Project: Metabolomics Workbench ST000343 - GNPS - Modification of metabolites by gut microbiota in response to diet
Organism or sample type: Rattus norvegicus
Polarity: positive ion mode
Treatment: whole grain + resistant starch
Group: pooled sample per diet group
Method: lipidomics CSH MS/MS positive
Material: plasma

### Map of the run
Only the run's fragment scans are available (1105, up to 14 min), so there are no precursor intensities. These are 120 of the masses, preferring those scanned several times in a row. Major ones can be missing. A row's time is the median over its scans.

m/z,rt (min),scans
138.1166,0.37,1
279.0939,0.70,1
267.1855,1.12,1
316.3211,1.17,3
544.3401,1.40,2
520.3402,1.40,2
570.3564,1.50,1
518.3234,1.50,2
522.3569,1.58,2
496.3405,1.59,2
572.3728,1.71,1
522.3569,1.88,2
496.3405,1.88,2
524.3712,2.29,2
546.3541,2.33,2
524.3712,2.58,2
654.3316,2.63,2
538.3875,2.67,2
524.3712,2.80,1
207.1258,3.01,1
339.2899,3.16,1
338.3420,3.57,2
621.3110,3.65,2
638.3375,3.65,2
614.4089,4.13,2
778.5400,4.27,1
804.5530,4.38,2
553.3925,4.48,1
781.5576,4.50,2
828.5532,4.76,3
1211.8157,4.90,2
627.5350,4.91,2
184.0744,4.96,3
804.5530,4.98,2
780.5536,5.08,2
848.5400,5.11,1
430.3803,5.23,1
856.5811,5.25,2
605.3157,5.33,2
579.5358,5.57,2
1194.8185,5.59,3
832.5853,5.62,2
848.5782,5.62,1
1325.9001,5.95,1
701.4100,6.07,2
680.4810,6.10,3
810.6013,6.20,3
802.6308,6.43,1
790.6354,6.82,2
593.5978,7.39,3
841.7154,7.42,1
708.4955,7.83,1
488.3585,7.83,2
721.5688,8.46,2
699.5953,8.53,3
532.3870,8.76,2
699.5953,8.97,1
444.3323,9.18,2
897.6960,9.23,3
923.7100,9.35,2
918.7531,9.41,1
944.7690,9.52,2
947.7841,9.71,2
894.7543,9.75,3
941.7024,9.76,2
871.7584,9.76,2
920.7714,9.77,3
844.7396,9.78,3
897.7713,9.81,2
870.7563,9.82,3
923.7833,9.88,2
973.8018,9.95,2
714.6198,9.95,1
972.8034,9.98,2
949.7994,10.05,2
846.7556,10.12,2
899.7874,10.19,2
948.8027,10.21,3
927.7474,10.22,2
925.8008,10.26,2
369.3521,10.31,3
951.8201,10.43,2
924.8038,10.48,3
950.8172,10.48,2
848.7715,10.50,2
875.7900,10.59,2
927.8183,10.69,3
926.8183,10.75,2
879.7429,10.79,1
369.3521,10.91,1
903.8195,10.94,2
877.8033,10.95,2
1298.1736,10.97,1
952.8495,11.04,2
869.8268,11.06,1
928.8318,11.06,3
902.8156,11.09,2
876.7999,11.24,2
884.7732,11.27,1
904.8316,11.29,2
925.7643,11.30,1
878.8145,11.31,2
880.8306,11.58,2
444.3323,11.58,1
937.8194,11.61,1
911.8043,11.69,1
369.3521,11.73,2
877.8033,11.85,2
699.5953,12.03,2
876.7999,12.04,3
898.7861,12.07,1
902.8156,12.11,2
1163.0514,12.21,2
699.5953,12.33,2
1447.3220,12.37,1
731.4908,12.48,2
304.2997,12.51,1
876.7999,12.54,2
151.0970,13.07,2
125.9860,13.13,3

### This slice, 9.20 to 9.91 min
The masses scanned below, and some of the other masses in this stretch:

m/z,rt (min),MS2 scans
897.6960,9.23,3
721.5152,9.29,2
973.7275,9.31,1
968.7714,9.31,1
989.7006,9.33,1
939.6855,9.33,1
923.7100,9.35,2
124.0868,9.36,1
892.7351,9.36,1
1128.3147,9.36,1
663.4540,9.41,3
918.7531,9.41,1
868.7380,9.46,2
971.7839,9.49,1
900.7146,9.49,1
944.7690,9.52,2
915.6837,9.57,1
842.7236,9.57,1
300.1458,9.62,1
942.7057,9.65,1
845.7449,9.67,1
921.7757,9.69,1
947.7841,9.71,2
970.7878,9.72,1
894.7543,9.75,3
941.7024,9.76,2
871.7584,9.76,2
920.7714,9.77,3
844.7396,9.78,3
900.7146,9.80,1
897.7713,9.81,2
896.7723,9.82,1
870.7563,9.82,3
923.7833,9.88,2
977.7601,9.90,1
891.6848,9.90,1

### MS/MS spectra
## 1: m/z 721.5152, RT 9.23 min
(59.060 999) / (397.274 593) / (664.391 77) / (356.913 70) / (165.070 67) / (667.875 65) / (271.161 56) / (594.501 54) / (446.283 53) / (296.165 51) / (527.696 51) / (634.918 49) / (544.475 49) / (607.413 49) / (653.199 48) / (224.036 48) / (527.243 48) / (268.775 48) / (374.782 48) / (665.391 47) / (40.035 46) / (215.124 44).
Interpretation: Formula: undetermined. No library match.

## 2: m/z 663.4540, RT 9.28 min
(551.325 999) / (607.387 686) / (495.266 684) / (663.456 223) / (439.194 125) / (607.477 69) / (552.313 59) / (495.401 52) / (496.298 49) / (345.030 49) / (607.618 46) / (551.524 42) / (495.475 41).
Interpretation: [M+H]+ of C42H63O4P, probably Tris(2,4-di-tert-butylphenyl)phosphate, CC(C)(C)c1ccc(OP(=O)(Oc2ccc(C(C)(C)C)cc2C(C)(C)C)Oc2ccc(C(C)(C)C)cc2C(C)(C)C)c(C(C)(C)C)c1. This scan alone may not settle the call. Estimated probability 0.74.
Annotated peaks: 495.266 C30H40O4P+ | 551.325 C34H48O4P+ | 607.387 C38H56O4P+ (C4H8 lost) | 663.456 C42H64O4P+ (precursor)
Candidates for C42H63O4P [M+H]+, with the chance of each: 0.74 Tris(2,4-di-tert-butylphenyl)phosphate, CC(C)(C)c1ccc(OP(=O)(Oc2ccc(C(C)(C)C)cc2C(C)(C)C)Oc2ccc(C(C)(C)C)cc2C(C)(C)C)c(C(C)(C)C)c1 | 0.04 tris(3,5-ditert-butylphenyl) phosphate, CC(C)(C)c1cc(OP(=O)(Oc2cc(C(C)(C)C)cc(C(C)(C)C)c2)Oc2cc(C(C)(C)C)cc(C(C)(C)C)c2)cc(C(C)(C)C)c1 | 0.22 other

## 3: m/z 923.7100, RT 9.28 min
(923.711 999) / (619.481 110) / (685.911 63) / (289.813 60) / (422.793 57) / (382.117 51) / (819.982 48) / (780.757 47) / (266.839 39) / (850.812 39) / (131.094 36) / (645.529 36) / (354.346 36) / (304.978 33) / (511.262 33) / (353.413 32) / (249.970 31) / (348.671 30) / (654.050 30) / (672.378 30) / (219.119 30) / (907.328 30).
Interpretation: Ion formula C59H96NaO6+; adduct and structure open. This ion alone may not settle the call.

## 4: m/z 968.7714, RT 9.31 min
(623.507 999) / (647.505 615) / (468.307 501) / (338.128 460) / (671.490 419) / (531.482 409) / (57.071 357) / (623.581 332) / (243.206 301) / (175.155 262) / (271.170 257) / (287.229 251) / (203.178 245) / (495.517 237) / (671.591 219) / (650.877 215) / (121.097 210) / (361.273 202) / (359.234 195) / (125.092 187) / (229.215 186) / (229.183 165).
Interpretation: Ion formula C63H102NO6+; adduct and structure open.

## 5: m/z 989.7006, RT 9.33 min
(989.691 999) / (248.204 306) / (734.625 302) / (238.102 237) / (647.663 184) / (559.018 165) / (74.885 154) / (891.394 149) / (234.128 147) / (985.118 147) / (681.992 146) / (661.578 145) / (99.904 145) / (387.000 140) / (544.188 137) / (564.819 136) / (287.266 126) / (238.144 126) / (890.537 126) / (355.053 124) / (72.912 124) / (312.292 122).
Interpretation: Ion formula C63H98KO6+; adduct and structure open. This ion alone may not settle the call. Much of the strong signal is not assigned to this ion.

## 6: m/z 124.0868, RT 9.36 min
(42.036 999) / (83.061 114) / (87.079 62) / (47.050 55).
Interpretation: [M+H]+ of C6H9N3, probably 3,3'-Iminobispropanenitrile, N#CCCNCCC#N. Much of the strong signal is not assigned to this ion.

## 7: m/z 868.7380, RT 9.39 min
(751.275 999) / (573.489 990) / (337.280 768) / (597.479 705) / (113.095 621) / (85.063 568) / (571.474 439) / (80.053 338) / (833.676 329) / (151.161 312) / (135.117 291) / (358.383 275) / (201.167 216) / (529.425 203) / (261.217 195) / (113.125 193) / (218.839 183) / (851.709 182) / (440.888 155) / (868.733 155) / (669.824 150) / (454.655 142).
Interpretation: Ion formula C55H98NO6+; adduct and structure open. Much of the strong signal is not assigned to this ion.

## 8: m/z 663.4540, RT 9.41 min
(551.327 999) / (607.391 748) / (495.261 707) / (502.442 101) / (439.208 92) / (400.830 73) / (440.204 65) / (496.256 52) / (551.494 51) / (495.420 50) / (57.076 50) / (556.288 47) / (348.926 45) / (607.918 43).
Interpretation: [M+H]+ of C42H63O4P, probably Tris(2,4-di-tert-butylphenyl)phosphate, CC(C)(C)c1ccc(OP(=O)(Oc2ccc(C(C)(C)C)cc2C(C)(C)C)Oc2ccc(C(C)(C)C)cc2C(C)(C)C)c(C(C)(C)C)c1. This scan alone may not settle the call. Estimated probability 0.74.
Annotated peaks: 551.327 C34H48O4P+ | 607.391 C38H56O4P+ (C4H8 lost)
Candidates for C42H63O4P [M+H]+, with the chance of each: 0.74 Tris(2,4-di-tert-butylphenyl)phosphate, CC(C)(C)c1ccc(OP(=O)(Oc2ccc(C(C)(C)C)cc2C(C)(C)C)Oc2ccc(C(C)(C)C)cc2C(C)(C)C)c(C(C)(C)C)c1 | 0.04 tris(3,5-ditert-butylphenyl) phosphate, CC(C)(C)c1cc(OP(=O)(Oc2cc(C(C)(C)C)cc(C(C)(C)C)c2)Oc2cc(C(C)(C)C)cc(C(C)(C)C)c2)cc(C(C)(C)C)c1 | 0.22 other

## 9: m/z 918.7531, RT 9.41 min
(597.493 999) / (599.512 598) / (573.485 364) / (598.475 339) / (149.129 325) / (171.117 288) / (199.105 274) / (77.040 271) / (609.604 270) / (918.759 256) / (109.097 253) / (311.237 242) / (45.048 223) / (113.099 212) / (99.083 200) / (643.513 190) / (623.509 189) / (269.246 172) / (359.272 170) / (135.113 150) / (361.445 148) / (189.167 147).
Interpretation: Tentative composition C59H100NO6+.

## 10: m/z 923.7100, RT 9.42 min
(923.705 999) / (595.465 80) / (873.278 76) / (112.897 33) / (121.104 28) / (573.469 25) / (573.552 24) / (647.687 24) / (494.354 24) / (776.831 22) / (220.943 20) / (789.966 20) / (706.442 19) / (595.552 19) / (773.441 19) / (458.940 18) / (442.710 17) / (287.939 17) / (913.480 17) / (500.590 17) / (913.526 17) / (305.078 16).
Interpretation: Tentative composition C59H96NaO6+. This ion alone may not settle the call.

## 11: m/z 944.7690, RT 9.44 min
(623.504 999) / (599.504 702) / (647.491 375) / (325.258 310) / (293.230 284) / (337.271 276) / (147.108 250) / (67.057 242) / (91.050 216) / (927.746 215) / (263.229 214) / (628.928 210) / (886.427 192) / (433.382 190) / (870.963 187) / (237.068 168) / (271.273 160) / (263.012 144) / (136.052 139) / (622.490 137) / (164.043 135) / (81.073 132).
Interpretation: Ion formula C61H102NO6+; adduct and structure open.

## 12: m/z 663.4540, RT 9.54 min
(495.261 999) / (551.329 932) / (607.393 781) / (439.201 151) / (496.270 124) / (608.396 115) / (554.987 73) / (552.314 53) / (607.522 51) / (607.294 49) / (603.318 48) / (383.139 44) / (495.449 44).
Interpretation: Ion formula C42H64O4P+; adduct and structure open. This scan alone may not settle the call.

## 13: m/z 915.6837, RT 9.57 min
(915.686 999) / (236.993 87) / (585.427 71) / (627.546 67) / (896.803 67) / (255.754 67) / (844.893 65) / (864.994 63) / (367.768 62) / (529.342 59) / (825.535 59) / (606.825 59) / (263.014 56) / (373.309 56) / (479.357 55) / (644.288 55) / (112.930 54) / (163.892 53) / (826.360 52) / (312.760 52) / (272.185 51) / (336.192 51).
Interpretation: Ion formula C57H96KO6+; adduct and structure open. This ion alone may not settle the call.

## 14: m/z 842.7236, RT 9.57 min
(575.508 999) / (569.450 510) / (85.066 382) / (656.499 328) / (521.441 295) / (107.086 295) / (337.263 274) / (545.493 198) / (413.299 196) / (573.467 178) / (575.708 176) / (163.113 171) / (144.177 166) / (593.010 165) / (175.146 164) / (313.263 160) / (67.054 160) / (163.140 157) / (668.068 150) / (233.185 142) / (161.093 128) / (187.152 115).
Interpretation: Ion formula C53H96NO6+; adduct and structure open.

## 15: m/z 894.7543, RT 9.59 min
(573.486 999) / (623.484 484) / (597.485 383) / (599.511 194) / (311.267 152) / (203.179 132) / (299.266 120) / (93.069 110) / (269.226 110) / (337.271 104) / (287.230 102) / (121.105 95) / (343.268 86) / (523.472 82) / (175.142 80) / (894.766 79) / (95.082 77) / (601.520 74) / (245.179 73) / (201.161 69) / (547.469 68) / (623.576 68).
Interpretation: triacylglycerol; TG 54:7; C57H96O6; [M+NH4]+.
Annotated peaks: 203.179 C15H23+ | 269.226 C20H29+ | 523.472 C33H63O4+ | 547.469 C35H63O4+ | 573.486 C37H65O4+ | 597.485 C39H65O4+ | 623.576 C43H75O2+

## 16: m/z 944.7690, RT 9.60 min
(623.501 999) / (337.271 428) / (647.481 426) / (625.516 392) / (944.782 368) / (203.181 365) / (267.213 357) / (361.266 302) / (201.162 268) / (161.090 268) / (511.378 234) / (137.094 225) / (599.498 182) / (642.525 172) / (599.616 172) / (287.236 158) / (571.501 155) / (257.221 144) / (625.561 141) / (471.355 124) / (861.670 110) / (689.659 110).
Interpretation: Ion C61H102NO6+, likely [M+NH4]+ of C61H98O6; structure open.

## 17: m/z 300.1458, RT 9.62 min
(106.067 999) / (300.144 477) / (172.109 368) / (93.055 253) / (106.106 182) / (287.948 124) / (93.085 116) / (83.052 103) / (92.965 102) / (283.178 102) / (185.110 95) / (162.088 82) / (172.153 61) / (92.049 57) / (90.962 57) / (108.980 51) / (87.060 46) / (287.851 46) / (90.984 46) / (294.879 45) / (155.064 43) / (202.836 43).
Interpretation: Formula: undetermined. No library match.

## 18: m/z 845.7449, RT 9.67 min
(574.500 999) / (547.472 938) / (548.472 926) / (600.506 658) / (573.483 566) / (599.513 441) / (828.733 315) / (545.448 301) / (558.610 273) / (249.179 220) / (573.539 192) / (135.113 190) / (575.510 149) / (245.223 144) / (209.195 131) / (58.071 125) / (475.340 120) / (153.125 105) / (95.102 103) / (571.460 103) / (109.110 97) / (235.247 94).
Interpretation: Ion formula C53H98NO6+; adduct and structure open. The selected precursor is its M+1 isotope peak.

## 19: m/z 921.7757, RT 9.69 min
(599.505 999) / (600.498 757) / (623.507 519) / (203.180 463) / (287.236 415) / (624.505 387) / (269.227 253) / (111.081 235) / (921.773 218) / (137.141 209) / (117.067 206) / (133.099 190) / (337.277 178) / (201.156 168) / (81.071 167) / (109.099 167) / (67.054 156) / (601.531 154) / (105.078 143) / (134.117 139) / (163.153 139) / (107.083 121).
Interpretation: Ion formula C59H102NO6+; adduct and structure open. The selected precursor is its M+1 isotope peak.

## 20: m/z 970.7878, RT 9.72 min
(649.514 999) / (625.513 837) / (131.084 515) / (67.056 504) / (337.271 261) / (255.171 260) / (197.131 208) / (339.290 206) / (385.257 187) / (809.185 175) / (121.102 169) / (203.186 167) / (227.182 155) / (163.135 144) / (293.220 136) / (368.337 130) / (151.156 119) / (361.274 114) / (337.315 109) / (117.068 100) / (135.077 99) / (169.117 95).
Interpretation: Ion formula C63H104NO6+; adduct and structure open.

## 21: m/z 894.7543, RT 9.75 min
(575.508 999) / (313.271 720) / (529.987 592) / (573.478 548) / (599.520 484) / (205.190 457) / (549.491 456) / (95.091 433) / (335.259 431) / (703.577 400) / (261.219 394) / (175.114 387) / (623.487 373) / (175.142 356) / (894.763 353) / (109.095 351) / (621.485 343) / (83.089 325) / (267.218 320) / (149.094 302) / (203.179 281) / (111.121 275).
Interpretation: Ion formula C57H100NO6+; adduct and structure open.

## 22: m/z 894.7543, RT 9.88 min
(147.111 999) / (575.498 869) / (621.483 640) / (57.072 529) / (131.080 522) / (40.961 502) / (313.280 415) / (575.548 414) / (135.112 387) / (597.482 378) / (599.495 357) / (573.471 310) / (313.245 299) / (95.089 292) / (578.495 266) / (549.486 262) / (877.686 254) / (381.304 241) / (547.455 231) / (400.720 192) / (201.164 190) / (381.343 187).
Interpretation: triacylglycerol; TG 54:7; C57H96O6; [M+NH4]+. Only the total of carbons and double bonds is known.
Annotated peaks: 549.486 C35H65O4+ | 621.483 C41H65O4+

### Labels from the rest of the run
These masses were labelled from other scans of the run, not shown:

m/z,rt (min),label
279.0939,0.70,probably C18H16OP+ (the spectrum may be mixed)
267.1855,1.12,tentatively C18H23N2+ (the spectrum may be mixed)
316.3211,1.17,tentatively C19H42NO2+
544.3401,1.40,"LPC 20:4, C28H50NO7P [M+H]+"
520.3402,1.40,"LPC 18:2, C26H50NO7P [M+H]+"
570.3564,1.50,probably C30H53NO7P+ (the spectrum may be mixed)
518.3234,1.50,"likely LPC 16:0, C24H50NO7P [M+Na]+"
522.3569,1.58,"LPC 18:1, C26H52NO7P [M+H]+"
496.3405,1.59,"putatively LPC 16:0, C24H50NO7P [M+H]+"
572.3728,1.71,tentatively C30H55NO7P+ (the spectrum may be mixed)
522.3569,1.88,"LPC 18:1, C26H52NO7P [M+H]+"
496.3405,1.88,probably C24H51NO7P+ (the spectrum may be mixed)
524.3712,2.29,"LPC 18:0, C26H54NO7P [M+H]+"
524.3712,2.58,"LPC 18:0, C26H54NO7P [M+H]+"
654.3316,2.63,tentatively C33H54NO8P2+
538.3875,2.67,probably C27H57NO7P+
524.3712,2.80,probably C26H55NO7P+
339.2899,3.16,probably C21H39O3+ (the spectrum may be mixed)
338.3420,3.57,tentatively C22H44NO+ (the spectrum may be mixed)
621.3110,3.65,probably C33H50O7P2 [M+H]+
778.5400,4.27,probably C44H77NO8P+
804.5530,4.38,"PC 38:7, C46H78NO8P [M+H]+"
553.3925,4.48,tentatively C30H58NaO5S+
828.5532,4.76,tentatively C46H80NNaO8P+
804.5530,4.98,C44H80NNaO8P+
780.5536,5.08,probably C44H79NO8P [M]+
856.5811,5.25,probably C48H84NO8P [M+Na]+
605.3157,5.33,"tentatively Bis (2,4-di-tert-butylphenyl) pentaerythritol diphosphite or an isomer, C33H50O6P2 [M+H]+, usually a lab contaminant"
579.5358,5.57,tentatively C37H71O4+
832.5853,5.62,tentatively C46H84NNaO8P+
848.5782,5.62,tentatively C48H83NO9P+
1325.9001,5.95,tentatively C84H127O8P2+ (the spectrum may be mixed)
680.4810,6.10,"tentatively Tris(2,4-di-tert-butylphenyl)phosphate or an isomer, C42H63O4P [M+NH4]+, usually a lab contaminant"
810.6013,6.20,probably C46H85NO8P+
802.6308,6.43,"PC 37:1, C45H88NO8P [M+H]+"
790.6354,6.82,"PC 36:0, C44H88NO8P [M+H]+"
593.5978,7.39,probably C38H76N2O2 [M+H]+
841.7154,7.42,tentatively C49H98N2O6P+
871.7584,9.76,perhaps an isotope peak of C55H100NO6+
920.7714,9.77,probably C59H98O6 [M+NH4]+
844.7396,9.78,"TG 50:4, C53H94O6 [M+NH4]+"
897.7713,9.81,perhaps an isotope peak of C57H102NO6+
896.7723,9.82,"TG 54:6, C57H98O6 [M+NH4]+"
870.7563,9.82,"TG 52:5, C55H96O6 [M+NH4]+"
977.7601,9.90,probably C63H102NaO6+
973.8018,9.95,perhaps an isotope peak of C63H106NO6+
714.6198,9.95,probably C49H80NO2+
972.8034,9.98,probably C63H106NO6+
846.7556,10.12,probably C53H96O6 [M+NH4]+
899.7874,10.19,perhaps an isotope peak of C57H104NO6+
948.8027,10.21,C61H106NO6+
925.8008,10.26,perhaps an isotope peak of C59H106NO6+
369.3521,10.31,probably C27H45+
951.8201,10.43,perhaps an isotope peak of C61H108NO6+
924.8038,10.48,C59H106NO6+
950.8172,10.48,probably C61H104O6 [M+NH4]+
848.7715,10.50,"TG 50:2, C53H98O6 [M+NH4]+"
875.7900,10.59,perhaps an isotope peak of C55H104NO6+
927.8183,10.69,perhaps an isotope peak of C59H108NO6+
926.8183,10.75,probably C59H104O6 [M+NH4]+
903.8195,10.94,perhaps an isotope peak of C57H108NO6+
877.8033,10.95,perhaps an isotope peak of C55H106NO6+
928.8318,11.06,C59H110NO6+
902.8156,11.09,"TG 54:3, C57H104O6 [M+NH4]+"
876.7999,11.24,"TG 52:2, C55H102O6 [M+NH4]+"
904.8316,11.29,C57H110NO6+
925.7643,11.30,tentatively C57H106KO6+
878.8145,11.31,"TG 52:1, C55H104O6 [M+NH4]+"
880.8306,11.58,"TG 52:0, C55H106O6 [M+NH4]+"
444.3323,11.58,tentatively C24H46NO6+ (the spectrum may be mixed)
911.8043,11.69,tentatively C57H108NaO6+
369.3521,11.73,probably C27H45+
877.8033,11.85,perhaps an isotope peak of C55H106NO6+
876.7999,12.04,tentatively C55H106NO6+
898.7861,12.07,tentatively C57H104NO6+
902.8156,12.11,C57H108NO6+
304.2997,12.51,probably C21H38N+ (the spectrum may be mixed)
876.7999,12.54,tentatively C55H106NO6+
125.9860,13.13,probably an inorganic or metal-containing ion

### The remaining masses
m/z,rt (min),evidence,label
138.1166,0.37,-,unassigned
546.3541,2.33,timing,probably [M+Na]+ of the molecule that gives 524.3712 (LPC 18:0)
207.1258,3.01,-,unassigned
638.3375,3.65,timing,probably [M+NH4]+ of the molecule that gives 621.3110 (C33H50O7P2)
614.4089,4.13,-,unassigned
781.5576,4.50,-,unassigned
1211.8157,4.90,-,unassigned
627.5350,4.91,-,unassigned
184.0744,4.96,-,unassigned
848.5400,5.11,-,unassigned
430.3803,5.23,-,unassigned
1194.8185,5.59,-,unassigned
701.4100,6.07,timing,"probably [M+K]+ of the molecule that gives 680.4810 (tentatively Tris(2,4-di-tert-butylphenyl)phosphate or an isomer), usually a lab contaminant"
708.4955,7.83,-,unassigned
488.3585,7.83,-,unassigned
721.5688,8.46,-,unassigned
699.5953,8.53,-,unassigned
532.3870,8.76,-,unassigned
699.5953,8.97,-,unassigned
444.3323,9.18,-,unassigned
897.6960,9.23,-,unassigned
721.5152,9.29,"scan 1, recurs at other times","unassigned (perhaps background, or a peak's tail)"
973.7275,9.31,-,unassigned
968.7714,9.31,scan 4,probably C63H102NO6+
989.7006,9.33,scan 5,probably C63H98KO6+ (the spectrum may be mixed)
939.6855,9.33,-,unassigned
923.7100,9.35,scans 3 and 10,probably C59H96NaO6+
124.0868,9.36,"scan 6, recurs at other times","likely 3,3'-Iminobispropanenitrile, C6H9N3 [M+H]+ (the spectrum may be mixed) (perhaps background, or a peak's tail)"
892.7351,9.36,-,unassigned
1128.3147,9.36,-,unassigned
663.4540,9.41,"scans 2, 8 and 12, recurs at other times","likely Tris(2,4-di-tert-butylphenyl)phosphate, C42H63O4P [M+H]+, usually a lab contaminant (perhaps background, or a peak's tail)"
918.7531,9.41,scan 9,tentatively C59H100NO6+
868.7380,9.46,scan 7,probably C55H98NO6+ (the spectrum may be mixed)
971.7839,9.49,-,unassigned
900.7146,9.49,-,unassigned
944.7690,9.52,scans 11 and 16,probably C61H98O6 [M+NH4]+
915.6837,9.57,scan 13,probably C57H96KO6+
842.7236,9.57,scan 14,probably C53H96NO6+
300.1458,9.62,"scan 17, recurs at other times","unassigned (perhaps background, or a peak's tail)"
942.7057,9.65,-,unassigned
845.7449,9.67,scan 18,perhaps an isotope peak of C53H98NO6+
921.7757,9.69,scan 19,perhaps an isotope peak of C59H102NO6+
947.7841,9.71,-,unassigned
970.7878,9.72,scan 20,probably C63H104NO6+
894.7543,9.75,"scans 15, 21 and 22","TG 54:7, C57H96O6 [M+NH4]+"
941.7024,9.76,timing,probably [M+K]+ of the molecule that gives 920.7714 (C59H98O6)
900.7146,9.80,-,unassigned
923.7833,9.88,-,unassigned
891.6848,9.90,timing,probably [M+K]+ of the molecule that gives 870.7563 (TG 52:5)
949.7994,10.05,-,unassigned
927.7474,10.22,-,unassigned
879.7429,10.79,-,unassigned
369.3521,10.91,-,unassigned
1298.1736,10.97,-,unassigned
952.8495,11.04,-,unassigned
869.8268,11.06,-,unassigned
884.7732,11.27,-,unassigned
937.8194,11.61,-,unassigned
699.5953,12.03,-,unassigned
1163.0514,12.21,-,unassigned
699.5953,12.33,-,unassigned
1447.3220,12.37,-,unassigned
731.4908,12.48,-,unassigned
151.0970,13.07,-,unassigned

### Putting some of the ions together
- At 2.29 min, 2 masses probably come from one molecule, LPC 18:0 (C26H54NO7P): 524.3712 [M+H]+ and 546.3541 [M+Na]+.
- At 3.65 min, 2 masses probably come from one molecule, C33H50O7P2: 621.3110 [M+H]+ and 638.3375 [M+NH4]+.
- At 6.10 min, 2 masses probably come from one molecule, tentatively Tris(2,4-di-tert-butylphenyl)phosphate or an isomer (C42H63O4P), usually a lab contaminant: 680.4810 [M+NH4]+ and 701.4100 [M+K]+.
- At 9.77 min, 2 masses probably come from one molecule, C59H98O6: 920.7714 [M+NH4]+ and 941.7024 [M+K]+.
- At 9.82 min, 2 masses probably come from one molecule, TG 52:5 (C55H96O6): 870.7563 [M+NH4]+ and 891.6848 [M+K]+.